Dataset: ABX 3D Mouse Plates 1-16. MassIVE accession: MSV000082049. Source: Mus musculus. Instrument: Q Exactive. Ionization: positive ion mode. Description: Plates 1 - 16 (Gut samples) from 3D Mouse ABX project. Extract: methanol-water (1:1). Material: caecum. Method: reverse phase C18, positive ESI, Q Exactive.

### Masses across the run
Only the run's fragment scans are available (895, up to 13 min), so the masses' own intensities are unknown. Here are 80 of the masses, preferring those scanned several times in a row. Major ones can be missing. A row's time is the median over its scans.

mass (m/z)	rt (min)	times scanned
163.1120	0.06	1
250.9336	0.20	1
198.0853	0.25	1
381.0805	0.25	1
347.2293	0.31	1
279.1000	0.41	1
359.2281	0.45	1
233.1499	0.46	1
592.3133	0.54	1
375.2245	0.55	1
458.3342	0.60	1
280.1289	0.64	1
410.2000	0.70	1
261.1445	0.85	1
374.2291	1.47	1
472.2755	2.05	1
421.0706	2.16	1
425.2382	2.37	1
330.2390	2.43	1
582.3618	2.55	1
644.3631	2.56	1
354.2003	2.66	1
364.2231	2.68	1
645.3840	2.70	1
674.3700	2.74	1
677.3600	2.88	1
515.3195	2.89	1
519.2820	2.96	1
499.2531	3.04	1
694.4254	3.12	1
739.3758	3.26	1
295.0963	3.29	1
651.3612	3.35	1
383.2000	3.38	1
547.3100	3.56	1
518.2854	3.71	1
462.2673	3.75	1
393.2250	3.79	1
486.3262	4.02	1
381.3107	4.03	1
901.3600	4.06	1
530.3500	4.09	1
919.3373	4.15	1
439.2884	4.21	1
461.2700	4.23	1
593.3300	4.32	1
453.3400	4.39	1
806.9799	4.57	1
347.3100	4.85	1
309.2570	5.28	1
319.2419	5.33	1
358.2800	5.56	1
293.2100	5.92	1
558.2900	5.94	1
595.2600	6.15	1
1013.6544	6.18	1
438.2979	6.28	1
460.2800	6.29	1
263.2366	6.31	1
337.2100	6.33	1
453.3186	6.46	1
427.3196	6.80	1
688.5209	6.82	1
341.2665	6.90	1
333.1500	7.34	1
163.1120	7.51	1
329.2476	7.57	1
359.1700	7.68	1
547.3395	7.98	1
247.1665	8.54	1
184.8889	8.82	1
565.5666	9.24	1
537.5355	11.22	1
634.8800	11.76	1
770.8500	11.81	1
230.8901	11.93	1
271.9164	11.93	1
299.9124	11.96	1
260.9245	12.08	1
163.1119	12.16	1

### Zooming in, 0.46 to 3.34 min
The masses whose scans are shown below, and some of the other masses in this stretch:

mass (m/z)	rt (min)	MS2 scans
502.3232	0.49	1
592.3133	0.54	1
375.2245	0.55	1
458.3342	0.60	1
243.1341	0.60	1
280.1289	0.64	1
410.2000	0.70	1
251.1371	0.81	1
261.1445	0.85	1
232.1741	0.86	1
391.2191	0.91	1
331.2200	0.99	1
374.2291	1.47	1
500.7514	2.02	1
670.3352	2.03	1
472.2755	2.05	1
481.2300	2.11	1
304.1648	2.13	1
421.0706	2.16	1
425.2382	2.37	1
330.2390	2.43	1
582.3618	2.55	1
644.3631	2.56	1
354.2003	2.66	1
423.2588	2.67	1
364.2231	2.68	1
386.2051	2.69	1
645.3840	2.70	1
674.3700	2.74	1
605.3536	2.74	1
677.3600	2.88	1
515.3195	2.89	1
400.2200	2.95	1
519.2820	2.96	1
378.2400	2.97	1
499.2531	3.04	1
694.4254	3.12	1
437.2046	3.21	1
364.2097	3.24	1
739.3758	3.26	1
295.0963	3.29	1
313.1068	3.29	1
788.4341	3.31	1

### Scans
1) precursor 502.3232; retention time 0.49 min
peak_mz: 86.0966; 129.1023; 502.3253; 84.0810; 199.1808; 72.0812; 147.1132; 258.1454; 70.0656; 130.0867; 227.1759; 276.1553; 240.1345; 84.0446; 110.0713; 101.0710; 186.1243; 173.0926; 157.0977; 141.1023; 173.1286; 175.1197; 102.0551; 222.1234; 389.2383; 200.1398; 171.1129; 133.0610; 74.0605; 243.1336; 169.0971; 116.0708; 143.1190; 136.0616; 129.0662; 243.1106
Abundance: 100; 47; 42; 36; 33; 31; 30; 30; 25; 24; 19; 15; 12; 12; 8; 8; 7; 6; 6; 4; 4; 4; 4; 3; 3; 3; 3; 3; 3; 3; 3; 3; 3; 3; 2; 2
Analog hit: isoleucylisoleucyllysine | CCC(C)C(N)C(=O)NC(C(=O)NC(CCCCN)C(=O)O)C(C)CC | [M+H]+ | delta +129.0426 | +C5H7NO3. Likely C23H43N5O7, observed as [M+H]+. The scaffold is a hypothesis.
Assigned peaks: m/z 502.3253 precursor | m/z 389.2383 C17H33N4O6+ | m/z 276.1553 C11H22N3O5+ | m/z 258.1454 C11H20N3O4+ | m/z 227.1759 C12H23N2O2+ | m/z 199.1808 C11H23N2O+ | m/z 147.1132 C6H15N2O2+ | m/z 130.0867 C6H12NO2+ | m/z 129.1023 C6H13N2O+ | m/z 116.0708 C5H10NO2+ | m/z 110.0713 C5H8N3+ | m/z 102.0551 C4H8NO2+ | m/z 86.0966 C5H12N+ | m/z 84.0810 C5H10N+ | m/z 84.0446 C4H6NO+ | m/z 74.0605 C3H8NO+ | m/z 72.0812 C4H10N+ | m/z 70.0656 C4H8N+

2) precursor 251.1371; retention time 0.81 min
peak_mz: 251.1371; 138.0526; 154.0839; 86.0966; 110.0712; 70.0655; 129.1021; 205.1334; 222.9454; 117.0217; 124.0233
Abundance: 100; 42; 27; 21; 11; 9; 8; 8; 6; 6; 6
C11H20N2NaO3+; most likely C11H20N2O3 as [M+Na]+. No structure assigned. Likely class: Carboxylic acids and derivatives.
Assigned peaks: m/z 251.1371 precursor | m/z 154.0839 C6H13NNaO2+ (loss of C5H7NO) | m/z 138.0526 C5H9NNaO2+ | m/z 129.1021 C6H13N2O+ | m/z 86.0966 C5H12N+ | m/z 70.0655 C4H8N+
Candidates for C11H20N2O3 [M+Na]+, with the chance of each: Leucylproline, CC(C)CC(N)C(=O)N1CCCC1C(=O)O: 0.14 | H-Ile-Pro-OH, CCC(C)C(N)C(=O)N1CCCC1C(=O)O: 0.08 | Pro-ile, CCC(C)C(NC(=O)C1CCCN1)C(=O)O: 0.06 | something else: 0.72

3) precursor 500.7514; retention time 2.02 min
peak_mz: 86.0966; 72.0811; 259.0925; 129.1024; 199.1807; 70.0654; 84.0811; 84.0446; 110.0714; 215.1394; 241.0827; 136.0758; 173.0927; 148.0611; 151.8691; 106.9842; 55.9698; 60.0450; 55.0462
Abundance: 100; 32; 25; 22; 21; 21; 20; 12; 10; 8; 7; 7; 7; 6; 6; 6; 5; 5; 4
By mass alone: 136.0758 C8H10NO+, 129.1024 C6H13N2O+, 110.0714 C5H8N3+, 86.0966 C5H12N+, 84.0811 C5H10N+, 84.0446 C4H6NO+, 72.0811 C4H10N+, 70.0654 C4H8N+. Commonly read as 86.0966 (leucine or isoleucine immonium), 84.0811 (lysine or pipecolate immonium), 70.0654 (proline immonium), though other structures fit. No formula scored well. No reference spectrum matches.

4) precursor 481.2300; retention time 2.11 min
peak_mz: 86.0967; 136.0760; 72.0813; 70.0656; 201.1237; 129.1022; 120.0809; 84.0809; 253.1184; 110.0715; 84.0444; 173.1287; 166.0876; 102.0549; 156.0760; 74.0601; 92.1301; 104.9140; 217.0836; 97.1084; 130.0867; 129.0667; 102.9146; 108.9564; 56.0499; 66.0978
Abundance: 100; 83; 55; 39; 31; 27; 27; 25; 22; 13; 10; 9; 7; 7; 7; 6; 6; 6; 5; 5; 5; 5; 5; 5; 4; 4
Composition C22H33N4O8+; not identified further. Likely class: Polypeptides.
Assigned peaks: m/z 253.1184 C12H17N2O4+ | m/z 201.1237 C9H17N2O3+ | m/z 173.1287 C8H17N2O2+ | m/z 156.0760 C6H10N3O2+ | m/z 136.0760 C8H10NO+ | m/z 130.0867 C6H12NO2+ | m/z 129.1022 C6H13N2O+ | m/z 129.0667 C5H9N2O2+ | m/z 120.0809 C8H10N+ | m/z 110.0715 C5H8N3+ | m/z 102.0549 C4H8NO2+ | m/z 86.0967 C5H12N+ | m/z 84.0809 C5H10N+ | m/z 84.0444 C4H6NO+ | m/z 74.0601 C3H8NO+ | m/z 72.0813 C4H10N+ | m/z 70.0656 C4H8N+ | m/z 56.0499 C3H6N+

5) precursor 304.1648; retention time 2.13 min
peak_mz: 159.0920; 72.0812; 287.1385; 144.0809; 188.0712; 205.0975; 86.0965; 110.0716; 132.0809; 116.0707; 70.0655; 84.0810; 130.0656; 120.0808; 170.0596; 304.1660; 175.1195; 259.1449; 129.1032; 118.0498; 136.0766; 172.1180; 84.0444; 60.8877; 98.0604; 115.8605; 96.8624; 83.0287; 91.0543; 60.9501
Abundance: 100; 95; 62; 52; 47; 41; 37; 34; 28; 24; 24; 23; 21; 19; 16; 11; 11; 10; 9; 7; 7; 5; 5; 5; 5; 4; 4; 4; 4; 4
[M+H]+ of C16H21N3O3; probably Val-trp, CC(C)C(N)C(=O)NC(Cc1c[nH]c2ccccc12)C(=O)O or a near isomer. Likely class: Carboxylic acids and derivatives.
Assigned peaks: m/z 304.1660 precursor | m/z 287.1385 C16H19N2O3+ (loss of NH3) | m/z 259.1449 C15H19N2O2+ (loss of CH3NO) | m/z 205.0975 C11H13N2O2+ (loss of C5H9NO) | m/z 188.0712 C11H10NO2+ | m/z 170.0596 C11H8NO+ | m/z 159.0920 C10H11N2+ | m/z 144.0809 C10H10N+ | m/z 136.0766 C8H10NO+ | m/z 132.0809 C9H10N+ | m/z 130.0656 C9H8N+ | m/z 129.1032 C6H13N2O+ | m/z 120.0808 C8H10N+ | m/z 118.0498 C4H8NO3+ | m/z 116.0707 C5H10NO2+ | m/z 110.0716 C5H8N3+ | m/z 98.0604 C5H8NO+ | m/z 91.0543 C7H7+ | m/z 86.0965 C5H12N+ | m/z 84.0810 C5H10N+ | m/z 84.0444 C4H6NO+ | m/z 72.0812 C4H10N+ | m/z 70.0655 C4H8N+

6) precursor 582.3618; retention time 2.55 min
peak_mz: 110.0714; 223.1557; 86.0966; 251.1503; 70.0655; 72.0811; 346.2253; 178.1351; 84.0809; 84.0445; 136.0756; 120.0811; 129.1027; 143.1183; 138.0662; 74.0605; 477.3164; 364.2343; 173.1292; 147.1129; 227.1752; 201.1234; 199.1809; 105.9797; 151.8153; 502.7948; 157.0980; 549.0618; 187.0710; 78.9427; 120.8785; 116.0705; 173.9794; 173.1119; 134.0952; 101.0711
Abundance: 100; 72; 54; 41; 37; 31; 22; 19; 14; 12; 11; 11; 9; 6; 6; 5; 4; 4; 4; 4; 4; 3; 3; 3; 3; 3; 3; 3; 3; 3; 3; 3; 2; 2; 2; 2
C27H48N7O7+; most likely C27H47N7O7 as [M+H]+. No structure assigned.
Assigned peaks: m/z 223.1557 C11H19N4O+ | m/z 178.1351 C12H18O+• | m/z 143.1183 C7H15N2O+ | m/z 138.0662 C6H8N3O+ | m/z 136.0756 C8H10NO+ | m/z 129.1027 C6H13N2O+ | m/z 120.0811 C8H10N+ | m/z 110.0714 C5H8N3+ | m/z 86.0966 C5H12N+ | m/z 84.0809 C5H10N+ | m/z 84.0445 C4H6NO+ | m/z 74.0605 C3H8NO+ | m/z 72.0811 C4H10N+ | m/z 70.0655 C4H8N+

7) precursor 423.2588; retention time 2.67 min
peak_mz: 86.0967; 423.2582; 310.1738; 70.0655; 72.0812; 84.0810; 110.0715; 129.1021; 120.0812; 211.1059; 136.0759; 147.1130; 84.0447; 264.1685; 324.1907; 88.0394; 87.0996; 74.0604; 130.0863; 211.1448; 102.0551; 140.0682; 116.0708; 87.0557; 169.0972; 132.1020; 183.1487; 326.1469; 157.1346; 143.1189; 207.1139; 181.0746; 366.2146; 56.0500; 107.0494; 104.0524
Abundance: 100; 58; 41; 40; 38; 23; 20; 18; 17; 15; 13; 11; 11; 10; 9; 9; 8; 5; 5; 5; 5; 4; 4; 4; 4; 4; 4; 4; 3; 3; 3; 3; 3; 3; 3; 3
C19H36N4NaO5+; most likely C19H36N4O5 as [M+Na]+. No structure assigned. Likely class: Polypeptides.
Assigned peaks: m/z 423.2582 precursor | m/z 310.1738 C13H25N3NaO4+ | m/z 264.1685 C12H23N3NaO2+ | m/z 211.1448 C11H19N2O2+ | m/z 211.1059 C8H16N2NaO3+ | m/z 147.1130 C6H15N2O2+ | m/z 140.0682 C5H11NNaO2+ | m/z 136.0759 C8H10NO+ | m/z 130.0863 C6H12NO2+ | m/z 129.1021 C6H13N2O+ | m/z 120.0812 C8H10N+ | m/z 116.0708 C5H10NO2+ | m/z 110.0715 C5H8N3+ | m/z 102.0551 C4H8NO2+ | m/z 88.0394 C3H6NO2+ | m/z 86.0967 C5H12N+ | m/z 84.0810 C5H10N+ | m/z 84.0447 C4H6NO+ | m/z 74.0604 C3H8NO+ | m/z 72.0812 C4H10N+ | m/z 70.0655 C4H8N+

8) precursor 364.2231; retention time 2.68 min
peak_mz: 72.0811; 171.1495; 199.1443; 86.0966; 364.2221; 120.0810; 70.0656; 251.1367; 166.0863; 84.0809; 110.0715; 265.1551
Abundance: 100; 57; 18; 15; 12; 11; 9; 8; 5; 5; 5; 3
[M+H]+ of C19H29N3O4; probably Val-Val-Phe, CC(C)C(N)C(=O)NC(C(=O)NC(Cc1ccccc1)C(=O)O)C(C)C or a near isomer. Likely class: Polypeptides.
Assigned peaks: m/z 364.2221 precursor | m/z 199.1443 C10H19N2O2+ | m/z 171.1495 C9H19N2O+ | m/z 166.0863 C9H12NO2+ | m/z 120.0810 C8H10N+ | m/z 110.0715 C5H8N3+ | m/z 86.0966 C5H12N+ | m/z 84.0809 C5H10N+ | m/z 72.0811 C4H10N+ | m/z 70.0656 C4H8N+

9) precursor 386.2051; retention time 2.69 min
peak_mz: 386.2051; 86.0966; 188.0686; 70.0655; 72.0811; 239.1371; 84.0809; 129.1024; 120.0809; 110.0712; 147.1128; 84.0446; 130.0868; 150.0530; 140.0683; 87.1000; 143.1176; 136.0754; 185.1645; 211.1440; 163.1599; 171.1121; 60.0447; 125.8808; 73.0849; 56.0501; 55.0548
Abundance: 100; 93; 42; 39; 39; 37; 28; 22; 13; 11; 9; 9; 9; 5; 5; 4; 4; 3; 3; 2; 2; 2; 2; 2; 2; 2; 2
Appears at about the same time as scan 8, and the two masses fit one molecule, C19H29N3O4, as [M+H]+ there and [M+Na]+ here. So this ion is probably C19H29N3NaO4+.
Assigned peaks: m/z 386.2051 precursor | m/z 239.1371 C10H20N2NaO3+ | m/z 188.0686 C9H11NNaO2+ | m/z 150.0530 C6H9NNaO2+ | m/z 147.1128 C6H15N2O2+ | m/z 143.1176 C7H15N2O+ | m/z 140.0683 C5H11NNaO2+ | m/z 130.0868 C6H12NO2+ | m/z 129.1024 C6H13N2O+ | m/z 120.0809 C8H10N+ | m/z 110.0712 C5H8N3+ | m/z 86.0966 C5H12N+ | m/z 84.0809 C5H10N+ | m/z 84.0446 C4H6NO+ | m/z 72.0811 C4H10N+ | m/z 70.0655 C4H8N+
Candidates for C19H29N3O4 [M+Na]+, with the chance of each: Val-Val-Phe, CC(C)C(N)C(=O)NC(C(=O)NC(Cc1ccccc1)C(=O)O)C(C)C: 0.48 | something else: 0.52

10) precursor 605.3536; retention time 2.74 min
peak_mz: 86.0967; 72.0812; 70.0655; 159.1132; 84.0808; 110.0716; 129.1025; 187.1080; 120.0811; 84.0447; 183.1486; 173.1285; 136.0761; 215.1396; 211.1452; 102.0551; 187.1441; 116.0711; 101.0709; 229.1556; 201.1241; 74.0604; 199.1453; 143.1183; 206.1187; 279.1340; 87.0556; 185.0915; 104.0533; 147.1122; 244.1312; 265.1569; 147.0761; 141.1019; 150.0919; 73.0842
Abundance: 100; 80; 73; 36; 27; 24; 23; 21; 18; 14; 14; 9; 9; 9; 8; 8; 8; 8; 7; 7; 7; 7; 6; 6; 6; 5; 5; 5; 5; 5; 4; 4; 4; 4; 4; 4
Tentative composition C26H49N6O10+. A better scan would help confirm this.
Assigned peaks: m/z 279.1340 C14H19N2O4+ | m/z 229.1556 C11H21N2O3+ | m/z 215.1396 C10H19N2O3+ | m/z 211.1452 C11H19N2O2+ | m/z 206.1187 C12H16NO2+ | m/z 201.1241 C9H17N2O3+ | m/z 199.1453 C10H19N2O2+ | m/z 187.1441 C9H19N2O2+ | m/z 187.1080 C8H15N2O3+ | m/z 185.0915 C8H13N2O3+ | m/z 183.1486 C10H19N2O+ | m/z 173.1285 C8H17N2O2+ | m/z 159.1132 C7H15N2O2+ | m/z 147.1122 C6H15N2O2+ | m/z 147.0761 C5H11N2O3+ | m/z 143.1183 C7H15N2O+ | m/z 141.1019 C7H13N2O+ | m/z 136.0761 C8H10NO+ | m/z 129.1025 C6H13N2O+ | m/z 120.0811 C8H10N+ | m/z 116.0711 C5H10NO2+ | m/z 110.0716 C5H8N3+ | m/z 102.0551 C4H8NO2+ | m/z 101.0709 C4H9N2O+ | m/z 87.0556 C3H7N2O+ | m/z 86.0967 C5H12N+ | m/z 84.0808 C5H10N+ | m/z 84.0447 C4H6NO+ | m/z 74.0604 C3H8NO+ | m/z 72.0812 C4H10N+ | m/z 70.0655 C4H8N+

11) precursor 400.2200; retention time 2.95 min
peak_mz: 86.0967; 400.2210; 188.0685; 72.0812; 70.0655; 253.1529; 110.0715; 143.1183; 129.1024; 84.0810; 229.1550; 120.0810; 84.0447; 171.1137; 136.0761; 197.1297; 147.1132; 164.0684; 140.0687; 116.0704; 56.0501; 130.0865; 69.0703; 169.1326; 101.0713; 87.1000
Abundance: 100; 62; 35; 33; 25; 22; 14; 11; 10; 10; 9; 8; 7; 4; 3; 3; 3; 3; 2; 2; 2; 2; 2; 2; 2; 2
C20H31N3NaO4+; most likely C20H31N3O4 as [M+Na]+. No structure assigned.
Assigned peaks: m/z 400.2210 precursor | m/z 253.1529 C11H22N2NaO3+ | m/z 229.1550 C11H21N2O3+ | m/z 188.0685 C9H11NNaO2+ | m/z 143.1183 C7H15N2O+ | m/z 129.1024 C6H13N2O+ | m/z 120.0810 C8H10N+ | m/z 110.0715 C5H8N3+ | m/z 86.0967 C5H12N+ | m/z 84.0810 C5H10N+ | m/z 84.0447 C4H6NO+ | m/z 72.0812 C4H10N+ | m/z 70.0655 C4H8N+
Candidates for C20H31N3O4 [M+Na]+, with the chance of each: Val-Ile-Phe, CCC(C)C(NC(=O)C(N)C(C)C)C(=O)NC(Cc1ccccc1)C(=O)O: 0.06 | Leu-Val-Phe, CC(C)CC(N)C(=O)NC(C(=O)NC(Cc1ccccc1)C(=O)O)C(C)C: 0.04 | something else: 0.90

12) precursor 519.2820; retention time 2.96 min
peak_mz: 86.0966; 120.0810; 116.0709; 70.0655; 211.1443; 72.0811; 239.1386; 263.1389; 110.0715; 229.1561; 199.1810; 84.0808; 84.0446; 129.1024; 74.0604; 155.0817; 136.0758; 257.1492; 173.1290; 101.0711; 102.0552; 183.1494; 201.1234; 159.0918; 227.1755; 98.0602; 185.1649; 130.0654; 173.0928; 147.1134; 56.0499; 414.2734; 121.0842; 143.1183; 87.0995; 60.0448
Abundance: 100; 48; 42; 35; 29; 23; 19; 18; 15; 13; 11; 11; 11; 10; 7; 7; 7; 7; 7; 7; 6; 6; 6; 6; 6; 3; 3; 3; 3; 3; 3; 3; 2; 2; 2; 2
Composition C26H39N4O7+; not identified further. Likely class: Carboxylic acids and derivatives.
Assigned peaks: m/z 263.1389 C14H19N2O3+ | m/z 257.1492 C12H21N2O4+ | m/z 239.1386 C12H19N2O3+ | m/z 227.1755 C12H23N2O2+ | m/z 211.1443 C11H19N2O2+ | m/z 201.1234 C9H17N2O3+ | m/z 199.1810 C11H23N2O+ | m/z 183.1494 C10H19N2O+ | m/z 173.1290 C8H17N2O2+ | m/z 159.0918 C10H11N2+ | m/z 155.0817 C7H11N2O2+ | m/z 136.0758 C8H10NO+ | m/z 129.1024 C6H13N2O+ | m/z 120.0810 C8H10N+ | m/z 116.0709 C5H10NO2+ | m/z 110.0715 C5H8N3+ | m/z 102.0552 C4H8NO2+ | m/z 101.0711 C4H9N2O+ | m/z 86.0966 C5H12N+ | m/z 84.0808 C5H10N+ | m/z 84.0446 C4H6NO+ | m/z 74.0604 C3H8NO+ | m/z 72.0811 C4H10N+ | m/z 70.0655 C4H8N+

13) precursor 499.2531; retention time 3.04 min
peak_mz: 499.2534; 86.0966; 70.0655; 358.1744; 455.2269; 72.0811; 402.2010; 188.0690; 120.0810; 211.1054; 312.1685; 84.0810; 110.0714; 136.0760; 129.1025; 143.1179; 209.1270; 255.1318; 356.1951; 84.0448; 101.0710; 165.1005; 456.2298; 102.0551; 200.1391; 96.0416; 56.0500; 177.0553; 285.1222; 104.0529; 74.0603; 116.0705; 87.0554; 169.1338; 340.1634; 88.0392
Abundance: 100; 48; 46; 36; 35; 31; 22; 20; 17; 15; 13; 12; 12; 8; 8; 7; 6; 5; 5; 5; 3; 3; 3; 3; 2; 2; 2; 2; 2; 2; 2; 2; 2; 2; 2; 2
C24H36N4NaO6+; most likely C24H36N4O6 as [M+Na]+. No structure assigned.
Assigned peaks: m/z 499.2534 precursor | m/z 455.2269 C22H32N4NaO5+ (loss of C2H4O) | m/z 358.1744 C17H25N3NaO4+ | m/z 356.1951 C18H27N3NaO3+ | m/z 312.1685 C16H23N3NaO2+ | m/z 285.1222 C14H18N2NaO3+ | m/z 255.1318 C10H20N2NaO4+ | m/z 211.1054 C8H16N2NaO3+ | m/z 209.1270 C9H18N2NaO2+ | m/z 200.1391 C9H18N3O2+ | m/z 188.0690 C9H11NNaO2+ | m/z 177.0553 C10H9O3+ | m/z 165.1005 C7H14N2NaO+ | m/z 143.1179 C7H15N2O+ | m/z 136.0760 C8H10NO+ | m/z 129.1025 C6H13N2O+ | m/z 120.0810 C8H10N+ | m/z 116.0705 C5H10NO2+ | m/z 110.0714 C5H8N3+ | m/z 102.0551 C4H8NO2+ | m/z 101.0710 C4H9N2O+ | m/z 96.0416 C3H7NNaO+ | m/z 87.0554 C3H7N2O+ | m/z 86.0966 C5H12N+ | m/z 84.0810 C5H10N+ | m/z 84.0448 C4H6NO+ | m/z 74.0603 C3H8NO+ | m/z 72.0811 C4H10N+ | m/z 70.0655 C4H8N+ | m/z 56.0500 C3H6N+
Candidates for C24H36N4O6 [M+Na]+, with the chance of each: CCC(C)C(N)C(=O)NC(C(=O)NC(Cc1ccccc1)C(=O)N1CCCC1C(=O)O)C(C)O (in silico): 0.10 | CCC(C)C(NC(=O)C(N)C(C)O)C(=O)NC(Cc1ccccc1)C(=O)N1CCCC1C(=O)O (in silico): 0.04 | something else: 0.86

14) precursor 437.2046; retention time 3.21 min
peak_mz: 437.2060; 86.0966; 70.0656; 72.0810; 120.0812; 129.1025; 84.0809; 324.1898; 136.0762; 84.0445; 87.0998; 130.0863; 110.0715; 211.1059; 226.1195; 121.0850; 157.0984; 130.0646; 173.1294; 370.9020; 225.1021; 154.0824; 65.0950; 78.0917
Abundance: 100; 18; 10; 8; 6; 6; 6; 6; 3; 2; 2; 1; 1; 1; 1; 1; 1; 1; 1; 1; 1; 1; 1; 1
C23H30N2NaO5+; most likely C23H30N2O5 as [M+Na]+. No structure assigned. Likely class: Phenols. This ion alone may not settle the call.
Assigned peaks: m/z 437.2060 precursor | m/z 226.1195 C13H17NNaO+ | m/z 225.1021 C14H13N2O+ | m/z 211.1059 C8H16N2NaO3+ | m/z 136.0762 C8H10NO+ | m/z 130.0863 C6H12NO2+ | m/z 130.0646 C9H8N+ | m/z 129.1025 C6H13N2O+ | m/z 120.0812 C8H10N+ | m/z 86.0966 C5H12N+ | m/z 84.0809 C5H10N+ | m/z 84.0445 C4H6NO+ | m/z 72.0810 C4H10N+ | m/z 70.0656 C4H8N+

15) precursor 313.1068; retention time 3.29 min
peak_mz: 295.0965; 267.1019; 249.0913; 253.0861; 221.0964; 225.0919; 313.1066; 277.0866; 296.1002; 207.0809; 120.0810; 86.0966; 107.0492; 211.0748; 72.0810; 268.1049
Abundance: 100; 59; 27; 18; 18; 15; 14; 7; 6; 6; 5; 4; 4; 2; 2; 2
C18H17O5+; most likely C18H16O5 as [M+H]+. No structure assigned.
Assigned peaks: m/z 313.1066 precursor | m/z 295.0965 C18H15O4+ (loss of H2O) | m/z 277.0866 C18H13O3+ (loss of 2 H2O) | m/z 267.1019 C17H15O3+ (loss of CH2O2) | m/z 253.0861 C16H13O3+ (loss of C2H4O2) | m/z 249.0913 C17H13O2+ (loss of CH2O2 + H2O) | m/z 225.0919 C15H13O2+ (loss of C3H4O3) | m/z 221.0964 C16H13O+ (loss of C2H4O4) | m/z 207.0809 C15H11O+ | m/z 107.0492 C7H7O+

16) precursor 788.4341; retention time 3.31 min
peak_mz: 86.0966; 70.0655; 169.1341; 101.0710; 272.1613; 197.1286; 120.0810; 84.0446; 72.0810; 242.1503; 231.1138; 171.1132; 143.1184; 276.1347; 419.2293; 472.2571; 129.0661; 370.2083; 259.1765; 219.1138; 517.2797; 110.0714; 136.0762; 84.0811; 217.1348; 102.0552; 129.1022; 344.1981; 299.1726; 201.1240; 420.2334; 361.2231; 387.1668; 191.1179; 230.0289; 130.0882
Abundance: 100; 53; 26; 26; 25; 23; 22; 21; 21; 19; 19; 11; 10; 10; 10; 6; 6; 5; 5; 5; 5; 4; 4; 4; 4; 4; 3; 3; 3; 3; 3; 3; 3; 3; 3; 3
C37H58N9O10+; most likely C37H57N9O10 as [M+H]+. No structure assigned. Likely class: Polypeptides.
Assigned peaks: m/z 472.2571 C24H34N5O5+ | m/z 276.1347 C14H18N3O3+ | m/z 259.1765 C11H23N4O3+ | m/z 242.1503 C11H20N3O3+ | m/z 231.1138 C13H15N2O2+ | m/z 219.1138 C12H15N2O2+ | m/z 197.1286 C10H17N2O2+ | m/z 171.1132 C8H15N2O2+ | m/z 169.1341 C9H17N2O+ | m/z 143.1184 C7H15N2O+ | m/z 136.0762 C8H10NO+ | m/z 129.0661 C5H9N2O2+ | m/z 120.0810 C8H10N+ | m/z 110.0714 C5H8N3+ | m/z 101.0710 C4H9N2O+ | m/z 86.0966 C5H12N+ | m/z 84.0446 C4H6NO+ | m/z 72.0810 C4H10N+ | m/z 70.0655 C4H8N+

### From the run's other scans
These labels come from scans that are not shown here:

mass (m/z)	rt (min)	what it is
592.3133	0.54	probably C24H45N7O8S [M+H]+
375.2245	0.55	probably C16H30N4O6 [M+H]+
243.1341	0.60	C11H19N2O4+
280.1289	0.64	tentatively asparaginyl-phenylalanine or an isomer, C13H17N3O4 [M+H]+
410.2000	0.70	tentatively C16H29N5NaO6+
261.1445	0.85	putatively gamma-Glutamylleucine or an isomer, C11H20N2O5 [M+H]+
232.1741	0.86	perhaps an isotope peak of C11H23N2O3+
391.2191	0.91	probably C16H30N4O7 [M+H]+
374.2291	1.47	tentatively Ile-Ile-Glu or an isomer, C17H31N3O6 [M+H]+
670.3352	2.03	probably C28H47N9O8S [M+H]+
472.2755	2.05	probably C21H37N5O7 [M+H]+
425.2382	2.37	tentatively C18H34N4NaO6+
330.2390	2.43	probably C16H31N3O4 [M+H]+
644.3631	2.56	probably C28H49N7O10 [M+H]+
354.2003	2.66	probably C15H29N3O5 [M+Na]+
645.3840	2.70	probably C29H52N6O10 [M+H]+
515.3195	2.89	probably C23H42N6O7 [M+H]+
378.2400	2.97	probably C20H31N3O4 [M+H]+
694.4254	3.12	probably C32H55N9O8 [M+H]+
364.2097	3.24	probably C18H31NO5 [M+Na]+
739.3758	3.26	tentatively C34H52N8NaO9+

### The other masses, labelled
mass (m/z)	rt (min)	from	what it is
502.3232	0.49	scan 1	probably C23H43N5O7 [M+H]+
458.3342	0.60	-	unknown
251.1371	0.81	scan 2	probably C11H20N2O3 [M+Na]+
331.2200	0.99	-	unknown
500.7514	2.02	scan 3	unknown
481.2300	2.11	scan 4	C22H33N4O8+
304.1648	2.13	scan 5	likely Val-trp or an isomer, C16H21N3O3 [M+H]+
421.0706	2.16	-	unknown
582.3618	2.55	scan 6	probably C27H47N7O7 [M+H]+
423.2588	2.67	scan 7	probably C19H36N4O5 [M+Na]+
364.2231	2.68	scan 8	likely Val-Val-Phe or an isomer, C19H29N3O4 [M+H]+
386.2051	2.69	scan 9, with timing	probably [M+Na]+ of the molecule that gives 364.2231 (likely Val-Val-Phe or an isomer)
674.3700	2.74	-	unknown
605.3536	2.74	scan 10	tentatively C26H49N6O10+
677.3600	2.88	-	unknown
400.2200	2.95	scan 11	probably C20H31N3O4 [M+Na]+
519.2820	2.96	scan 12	C26H39N4O7+
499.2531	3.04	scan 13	probably C24H36N4O6 [M+Na]+
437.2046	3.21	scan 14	probably C23H30N2O5 [M+Na]+
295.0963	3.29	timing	probably [M+H-H2O]+ of the molecule that gives 313.1068 (C18H16O5)
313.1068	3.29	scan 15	probably C18H16O5 [M+H]+
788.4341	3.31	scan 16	probably C37H57N9O10 [M+H]+

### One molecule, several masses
- At 2.68 min, 2 masses probably come from one molecule, likely Val-Val-Phe or an isomer (C19H29N3O4): 364.2231 [M+H]+ and 386.2051 [M+Na]+.
- At 3.29 min, 2 masses probably come from one molecule, C18H16O5: 313.1068 [M+H]+ and 295.0963 [M+H-H2O]+.